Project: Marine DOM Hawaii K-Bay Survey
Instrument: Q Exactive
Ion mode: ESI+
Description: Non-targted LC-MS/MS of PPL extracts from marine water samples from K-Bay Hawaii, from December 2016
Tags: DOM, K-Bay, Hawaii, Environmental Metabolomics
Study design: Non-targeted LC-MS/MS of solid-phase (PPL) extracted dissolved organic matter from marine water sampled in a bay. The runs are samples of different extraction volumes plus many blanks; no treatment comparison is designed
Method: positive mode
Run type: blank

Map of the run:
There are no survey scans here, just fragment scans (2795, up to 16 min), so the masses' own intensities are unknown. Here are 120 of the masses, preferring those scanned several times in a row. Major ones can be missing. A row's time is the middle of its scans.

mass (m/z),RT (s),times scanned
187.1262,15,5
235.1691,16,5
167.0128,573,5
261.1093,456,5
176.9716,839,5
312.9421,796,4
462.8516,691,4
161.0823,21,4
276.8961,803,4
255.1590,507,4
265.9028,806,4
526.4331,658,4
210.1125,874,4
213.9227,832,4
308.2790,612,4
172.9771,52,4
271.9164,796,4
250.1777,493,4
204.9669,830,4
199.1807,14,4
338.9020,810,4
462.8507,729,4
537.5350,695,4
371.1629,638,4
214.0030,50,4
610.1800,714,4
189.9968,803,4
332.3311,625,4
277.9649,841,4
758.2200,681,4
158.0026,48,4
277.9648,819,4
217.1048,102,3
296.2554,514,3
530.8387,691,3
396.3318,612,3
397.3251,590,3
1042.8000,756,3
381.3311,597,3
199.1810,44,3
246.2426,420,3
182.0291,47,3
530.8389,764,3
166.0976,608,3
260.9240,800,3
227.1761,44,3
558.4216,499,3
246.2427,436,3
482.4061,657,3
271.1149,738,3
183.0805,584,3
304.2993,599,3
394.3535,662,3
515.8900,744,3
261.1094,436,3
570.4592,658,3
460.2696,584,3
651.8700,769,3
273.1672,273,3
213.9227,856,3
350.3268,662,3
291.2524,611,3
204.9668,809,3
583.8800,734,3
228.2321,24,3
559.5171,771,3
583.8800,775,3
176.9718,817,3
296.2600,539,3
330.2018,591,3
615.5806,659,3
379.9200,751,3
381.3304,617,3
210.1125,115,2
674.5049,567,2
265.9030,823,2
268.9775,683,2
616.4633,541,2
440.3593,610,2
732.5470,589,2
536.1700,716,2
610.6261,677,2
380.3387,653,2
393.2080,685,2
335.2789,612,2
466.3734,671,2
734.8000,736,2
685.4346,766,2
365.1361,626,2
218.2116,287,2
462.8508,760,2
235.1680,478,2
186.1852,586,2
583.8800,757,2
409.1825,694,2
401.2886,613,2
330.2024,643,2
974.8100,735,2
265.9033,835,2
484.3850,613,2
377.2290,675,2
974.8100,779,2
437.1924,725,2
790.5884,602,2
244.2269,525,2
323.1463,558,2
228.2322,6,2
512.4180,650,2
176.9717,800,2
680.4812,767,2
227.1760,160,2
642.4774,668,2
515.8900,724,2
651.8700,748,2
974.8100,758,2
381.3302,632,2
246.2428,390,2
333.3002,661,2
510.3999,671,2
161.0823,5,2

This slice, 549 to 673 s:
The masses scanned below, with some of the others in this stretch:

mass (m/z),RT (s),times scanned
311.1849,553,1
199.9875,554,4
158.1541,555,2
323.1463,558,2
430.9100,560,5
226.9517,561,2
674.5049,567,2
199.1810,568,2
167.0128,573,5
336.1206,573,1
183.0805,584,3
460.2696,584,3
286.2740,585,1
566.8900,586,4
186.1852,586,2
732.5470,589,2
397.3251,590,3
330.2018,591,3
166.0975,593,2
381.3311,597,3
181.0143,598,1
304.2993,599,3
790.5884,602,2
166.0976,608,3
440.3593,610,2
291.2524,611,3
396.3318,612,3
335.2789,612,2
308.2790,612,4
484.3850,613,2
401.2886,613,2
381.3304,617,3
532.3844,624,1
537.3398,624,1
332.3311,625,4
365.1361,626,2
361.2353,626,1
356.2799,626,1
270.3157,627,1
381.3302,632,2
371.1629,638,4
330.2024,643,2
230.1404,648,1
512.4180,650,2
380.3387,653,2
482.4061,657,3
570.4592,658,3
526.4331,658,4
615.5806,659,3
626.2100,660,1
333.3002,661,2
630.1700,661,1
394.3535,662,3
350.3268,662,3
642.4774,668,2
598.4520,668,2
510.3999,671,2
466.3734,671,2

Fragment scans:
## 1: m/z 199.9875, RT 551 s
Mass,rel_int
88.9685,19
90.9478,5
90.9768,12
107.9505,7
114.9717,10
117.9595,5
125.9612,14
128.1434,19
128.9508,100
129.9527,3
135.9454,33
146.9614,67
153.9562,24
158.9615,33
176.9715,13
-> Likely inorganic or metal-containing ion. Estimated probability 0.80.

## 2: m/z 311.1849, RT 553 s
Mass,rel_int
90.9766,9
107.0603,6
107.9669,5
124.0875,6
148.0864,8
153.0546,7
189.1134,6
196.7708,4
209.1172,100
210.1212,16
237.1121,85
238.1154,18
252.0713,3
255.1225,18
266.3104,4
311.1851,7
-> Ion C17H27O5+, likely [M+H]+ of C17H26O5; structure open. Estimated probability 0.80.
Fragment ions: 153.0546 = C8H9O3+; 189.1134 = C9H17O4+; 209.1172 = C12H17O3+; 237.1121 = C13H17O4+; 255.1225 = C13H19O5+; 311.1851 = C17H27O5+ (precursor)

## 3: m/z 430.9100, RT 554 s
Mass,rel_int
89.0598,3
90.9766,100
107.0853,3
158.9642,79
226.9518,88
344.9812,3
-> Likely salt cluster ion. Estimated probability 0.80.

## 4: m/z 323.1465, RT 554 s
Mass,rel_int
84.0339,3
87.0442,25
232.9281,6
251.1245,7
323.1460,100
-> Tentative composition C15H24NaO6+. Estimated probability 0.58.
Fragment ions: 87.0442 = C4H7O2+; 251.1245 = C12H20NaO4+; 323.1460 = C15H24NaO6+ (precursor)

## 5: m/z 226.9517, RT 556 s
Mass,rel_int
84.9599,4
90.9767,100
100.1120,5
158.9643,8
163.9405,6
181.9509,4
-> Likely salt cluster ion. Estimated probability 0.80.

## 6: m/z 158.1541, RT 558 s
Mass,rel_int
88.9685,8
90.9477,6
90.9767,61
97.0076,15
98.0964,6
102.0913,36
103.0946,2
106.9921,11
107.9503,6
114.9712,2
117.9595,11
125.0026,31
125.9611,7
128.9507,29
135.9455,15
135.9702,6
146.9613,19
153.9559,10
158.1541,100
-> Ion C9H20NO+, likely [M+H]+ of C9H19NO; structure open. Some main peaks are unassigned, so the spectrum may be mixed.

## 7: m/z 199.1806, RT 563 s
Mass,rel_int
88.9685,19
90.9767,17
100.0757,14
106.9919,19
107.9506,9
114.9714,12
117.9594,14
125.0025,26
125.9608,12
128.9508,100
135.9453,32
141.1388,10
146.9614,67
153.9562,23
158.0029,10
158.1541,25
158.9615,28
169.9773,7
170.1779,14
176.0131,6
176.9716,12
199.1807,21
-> Tentative composition C11H23N2O+. This ion alone may not settle the call. Some main peaks are unassigned, so the spectrum may be mixed.

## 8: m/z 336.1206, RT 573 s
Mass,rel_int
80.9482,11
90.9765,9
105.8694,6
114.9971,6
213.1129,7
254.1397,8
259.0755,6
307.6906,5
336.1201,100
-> The ion is C18H19NNaO4+. A better scan would help confirm this.

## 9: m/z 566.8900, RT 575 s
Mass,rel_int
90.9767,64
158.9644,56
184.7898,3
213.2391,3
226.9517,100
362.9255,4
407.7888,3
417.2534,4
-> Likely salt cluster ion. Estimated probability 0.80.

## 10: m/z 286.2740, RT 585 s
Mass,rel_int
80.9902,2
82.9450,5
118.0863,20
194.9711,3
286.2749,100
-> Ion C17H36NO2+, likely [M+H]+ of C17H35NO2; structure open. Estimated probability 0.79.
Fragment ions: 118.0863 = C5H12NO2+; 286.2749 = C17H36NO2+ (precursor)
Possible structures (probability): DDAIP, CCCCCCCCCCCCOC(=O)C(C)N(C)C as [M+H]+ 16%; (2-dodecoxy-2-oxoethyl)-trimethylazanium, CCCCCCCCCCCCOC(=O)C[N+](C)(C)C as [M]+ 6%; not listed 78%

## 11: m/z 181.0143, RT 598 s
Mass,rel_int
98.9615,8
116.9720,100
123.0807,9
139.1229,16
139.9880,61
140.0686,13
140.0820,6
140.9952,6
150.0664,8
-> Likely inorganic or metal-containing ion. Estimated probability 0.80.

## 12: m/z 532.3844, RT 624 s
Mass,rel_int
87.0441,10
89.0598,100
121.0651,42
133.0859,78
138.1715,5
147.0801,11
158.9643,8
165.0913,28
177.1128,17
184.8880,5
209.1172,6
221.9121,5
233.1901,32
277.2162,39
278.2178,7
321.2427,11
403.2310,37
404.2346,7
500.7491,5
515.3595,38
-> Likely CC(C)(C)CC(C)(C)c1ccc(OCCOCCOCCOCCOCCOCCOCCO)cc1 (C28H50O8, [M+NH4]+). Estimated probability 0.77. Likely class: Benzene and substituted derivatives.
Fragment ions: 87.0441 = C4H7O2+; 121.0651 = C8H9O+; 147.0801 = C10H11O+; 165.0913 = C10H13O2+; 209.1172 = C12H17O3+; 233.1901 = C16H25O+ (piece *CCOc1ccc(C(C)(C)CC(C)(C)C)cc1); 277.2162 = C18H29O2+ (piece *CCOCCOc1ccc(C(C)(C)CC(C)(C)C)cc1); 403.2310 = C20H35O8+ (piece *c1ccc(OCCOCCOCCOCCOCCOCCOCCO)cc1); 515.3595 = C28H51O8+
Possible structures for C28H50O8 [M+NH4]+ (probability): CC(C)(C)CC(C)(C)c1ccc(OCCOCCOCCOCCOCCOCCOCCO)cc1 77%; not listed 23%

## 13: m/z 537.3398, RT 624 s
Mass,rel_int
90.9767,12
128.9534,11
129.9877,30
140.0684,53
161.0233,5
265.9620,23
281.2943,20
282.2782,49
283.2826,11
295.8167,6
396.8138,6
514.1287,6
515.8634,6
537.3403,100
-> Appears at about the same time as scan 12, and together they fit one molecule, C28H50O8, as [M+NH4]+ there and [M+Na]+ here. So this ion is probably C28H50NaO8+.

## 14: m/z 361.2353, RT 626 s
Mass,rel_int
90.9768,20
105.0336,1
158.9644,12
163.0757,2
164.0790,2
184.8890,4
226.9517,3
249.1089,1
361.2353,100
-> Tentative composition C20H34NaO4+. A better scan would help confirm this.

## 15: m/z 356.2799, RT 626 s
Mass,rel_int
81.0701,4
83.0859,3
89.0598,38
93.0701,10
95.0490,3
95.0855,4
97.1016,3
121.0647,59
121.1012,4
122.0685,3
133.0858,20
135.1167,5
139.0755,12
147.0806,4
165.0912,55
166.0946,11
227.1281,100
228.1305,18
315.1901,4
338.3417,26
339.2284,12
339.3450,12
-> Tentatively CC(C)(C)CC(C)(C)c1ccc(OCCOCCOCCO)cc1 (C20H34O4, [M+NH4]+). Estimated probability 0.60.
Fragment ions: 93.0701 = C7H9+; 95.0855 = C7H11+; 121.0647 = C8H9O+; 135.1167 = C10H15+; 139.0755 = C8H11O2+; 165.0912 = C10H13O2+; 227.1281 = C12H19O4+
Possible structures for C20H34O4 [M+NH4]+ (probability): CC(C)(C)CC(C)(C)c1ccc(OCCOCCOCCO)cc1 60%; CCCCCC(C)(C)c1ccc(OCCOCCOCCO)cc1 6%; not listed 34%

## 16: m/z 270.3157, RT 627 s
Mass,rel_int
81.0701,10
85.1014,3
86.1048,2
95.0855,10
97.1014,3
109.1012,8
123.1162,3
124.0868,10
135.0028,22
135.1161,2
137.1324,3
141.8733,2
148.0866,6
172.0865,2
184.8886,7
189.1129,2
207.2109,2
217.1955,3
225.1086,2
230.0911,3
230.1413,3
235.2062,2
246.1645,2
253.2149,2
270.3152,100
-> The ion is C18H40N+.

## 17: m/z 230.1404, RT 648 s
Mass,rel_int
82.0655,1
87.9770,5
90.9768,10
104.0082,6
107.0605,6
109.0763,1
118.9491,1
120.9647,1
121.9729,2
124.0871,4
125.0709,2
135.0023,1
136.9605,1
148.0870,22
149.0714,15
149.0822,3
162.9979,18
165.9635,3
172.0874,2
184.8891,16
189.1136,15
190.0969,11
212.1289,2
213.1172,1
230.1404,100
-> Tentative composition C12H16N5+.

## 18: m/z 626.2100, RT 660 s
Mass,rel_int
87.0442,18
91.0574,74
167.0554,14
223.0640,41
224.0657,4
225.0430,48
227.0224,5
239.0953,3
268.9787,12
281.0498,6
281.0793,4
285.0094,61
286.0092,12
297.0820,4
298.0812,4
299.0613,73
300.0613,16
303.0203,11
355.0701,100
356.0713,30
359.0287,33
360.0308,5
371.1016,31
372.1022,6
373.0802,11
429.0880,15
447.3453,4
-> Likely siloxane background ion. Estimated probability 0.95.

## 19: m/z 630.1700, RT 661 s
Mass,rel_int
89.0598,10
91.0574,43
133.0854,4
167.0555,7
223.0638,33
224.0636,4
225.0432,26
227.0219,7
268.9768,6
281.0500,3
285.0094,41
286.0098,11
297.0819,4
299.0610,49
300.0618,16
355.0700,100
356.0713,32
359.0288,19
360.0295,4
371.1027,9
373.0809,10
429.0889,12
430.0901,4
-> Likely siloxane background ion. Estimated probability 0.95.

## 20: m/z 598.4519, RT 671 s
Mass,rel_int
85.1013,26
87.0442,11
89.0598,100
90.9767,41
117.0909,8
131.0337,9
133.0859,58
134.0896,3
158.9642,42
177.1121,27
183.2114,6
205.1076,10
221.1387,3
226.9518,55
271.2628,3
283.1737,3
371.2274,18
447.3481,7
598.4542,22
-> Ion C30H64NO10+, likely [M+NH4]+ of C30H60O10; structure open. Estimated probability 0.87. Likely class: Carboxylic acids and derivatives.
Fragment ions: 85.1013 = C6H13+; 87.0442 = C4H7O2+; 89.0598 = C4H9O2+; 117.0909 = C6H13O2+; 131.0337 = C5H7O4+; 133.0859 = C6H13O3+; 177.1121 = C8H17O4+; 183.2114 = C13H27+; 205.1076 = C9H17O5+; 371.2274 = C16H35O9+; 598.4542 = C30H64NO10+ (precursor)

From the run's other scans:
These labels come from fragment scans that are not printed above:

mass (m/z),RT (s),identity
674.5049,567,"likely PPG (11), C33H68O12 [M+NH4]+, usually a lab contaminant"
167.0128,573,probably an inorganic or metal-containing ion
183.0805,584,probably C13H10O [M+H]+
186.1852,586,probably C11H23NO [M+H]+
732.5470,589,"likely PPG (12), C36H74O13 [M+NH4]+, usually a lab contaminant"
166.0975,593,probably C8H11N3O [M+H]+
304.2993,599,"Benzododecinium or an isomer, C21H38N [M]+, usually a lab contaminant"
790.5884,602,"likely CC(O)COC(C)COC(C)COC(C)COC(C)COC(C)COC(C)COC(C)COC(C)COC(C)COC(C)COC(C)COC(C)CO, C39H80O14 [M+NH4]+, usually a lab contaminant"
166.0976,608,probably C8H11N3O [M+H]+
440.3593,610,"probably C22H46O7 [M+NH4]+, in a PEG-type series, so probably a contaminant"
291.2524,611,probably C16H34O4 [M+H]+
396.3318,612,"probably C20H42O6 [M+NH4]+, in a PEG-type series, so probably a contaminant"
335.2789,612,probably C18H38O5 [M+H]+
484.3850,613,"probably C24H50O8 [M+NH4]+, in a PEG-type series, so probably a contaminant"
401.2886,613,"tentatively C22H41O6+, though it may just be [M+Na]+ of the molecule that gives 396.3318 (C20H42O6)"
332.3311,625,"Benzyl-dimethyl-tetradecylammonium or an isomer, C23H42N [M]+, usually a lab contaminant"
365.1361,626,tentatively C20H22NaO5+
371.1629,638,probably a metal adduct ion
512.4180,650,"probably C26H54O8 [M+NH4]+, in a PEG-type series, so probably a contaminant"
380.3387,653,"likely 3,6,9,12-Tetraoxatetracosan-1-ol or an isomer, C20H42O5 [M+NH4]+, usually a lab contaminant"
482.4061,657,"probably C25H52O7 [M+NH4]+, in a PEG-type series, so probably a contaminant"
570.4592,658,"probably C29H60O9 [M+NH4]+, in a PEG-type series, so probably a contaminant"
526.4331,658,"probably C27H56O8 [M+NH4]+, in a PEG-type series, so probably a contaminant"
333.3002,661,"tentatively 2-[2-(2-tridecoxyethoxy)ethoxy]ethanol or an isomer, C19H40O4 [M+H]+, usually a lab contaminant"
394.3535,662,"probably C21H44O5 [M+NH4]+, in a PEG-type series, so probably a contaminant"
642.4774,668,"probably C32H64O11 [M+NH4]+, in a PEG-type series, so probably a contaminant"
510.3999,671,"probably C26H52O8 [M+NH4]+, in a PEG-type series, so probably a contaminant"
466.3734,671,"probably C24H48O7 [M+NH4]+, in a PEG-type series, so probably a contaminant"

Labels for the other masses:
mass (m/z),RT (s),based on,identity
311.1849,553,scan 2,probably C17H26O5 [M+H]+
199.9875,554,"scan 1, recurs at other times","probably an inorganic or metal-containing ion (perhaps background, or a peak's tail)"
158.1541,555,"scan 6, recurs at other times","probably C9H19NO [M+H]+ (the spectrum may be mixed) (perhaps background, or a peak's tail)"
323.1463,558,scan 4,tentatively C15H24NaO6+
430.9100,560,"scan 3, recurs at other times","probably a salt cluster ion (perhaps background, or a peak's tail)"
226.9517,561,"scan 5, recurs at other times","probably a salt cluster ion (perhaps background, or a peak's tail)"
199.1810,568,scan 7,tentatively C11H23N2O+ (the spectrum may be mixed)
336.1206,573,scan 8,probably C18H19NNaO4+
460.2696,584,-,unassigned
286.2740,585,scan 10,probably C17H35NO2 [M+H]+
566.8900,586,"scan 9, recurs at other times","probably a salt cluster ion (perhaps background, or a peak's tail)"
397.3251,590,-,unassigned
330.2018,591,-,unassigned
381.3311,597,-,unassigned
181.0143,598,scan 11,probably an inorganic or metal-containing ion
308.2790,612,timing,probably [M+NH4]+ of the molecule that gives 291.2524 (C16H34O4)
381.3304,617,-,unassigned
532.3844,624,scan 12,"likely CC(C)(C)CC(C)(C)c1ccc(OCCOCCOCCOCCOCCOCCOCCO)cc1, C28H50O8 [M+NH4]+, usually a lab contaminant"
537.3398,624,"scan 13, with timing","probably [M+Na]+ of the molecule that gives 532.3844 (C28H50O8), usually a lab contaminant"
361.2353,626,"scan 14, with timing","probably [M+Na]+ of the molecule that gives 356.2799 (tentatively CC(C)(C)CC(C)(C)c1ccc(OCCOCCOCCO)cc1), usually a lab contaminant"
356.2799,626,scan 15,"tentatively CC(C)(C)CC(C)(C)c1ccc(OCCOCCOCCO)cc1, C20H34O4 [M+NH4]+, usually a lab contaminant"
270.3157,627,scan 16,probably C18H40N+
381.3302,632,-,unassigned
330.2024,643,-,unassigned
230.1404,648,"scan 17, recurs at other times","tentatively C12H16N5+ (perhaps background, or a peak's tail)"
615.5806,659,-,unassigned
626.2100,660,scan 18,probably a siloxane background ion
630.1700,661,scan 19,probably a siloxane background ion
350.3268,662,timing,"probably [M+NH4]+ of the molecule that gives 333.3002 (tentatively 2-[2-(2-tridecoxyethoxy)ethoxy]ethanol or an isomer), usually a lab contaminant"
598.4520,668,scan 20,"probably C30H60O10 [M+NH4]+, in a PEG-type series, so probably a contaminant"

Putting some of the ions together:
- At 611 s, 2 masses probably come from one molecule, C16H34O4: 291.2524 [M+H]+ and 308.2790 [M+NH4]+.
- At 624 s, 2 masses probably come from one molecule, likely CC(C)(C)CC(C)(C)c1ccc(OCCOCCOCCOCCOCCOCCOCCO)cc1 (C28H50O8), usually a lab contaminant: 532.3844 [M+NH4]+ and 537.3398 [M+Na]+.
- At 626 s, 2 masses probably come from one molecule, tentatively CC(C)(C)CC(C)(C)c1ccc(OCCOCCOCCO)cc1 (C20H34O4), usually a lab contaminant: 356.2799 [M+NH4]+ and 361.2353 [M+Na]+.
- At 661 s, 2 masses probably come from one molecule, tentatively 2-[2-(2-tridecoxyethoxy)ethoxy]ethanol or an isomer (C19H40O4), usually a lab contaminant: 333.3002 [M+H]+ and 350.3268 [M+NH4]+.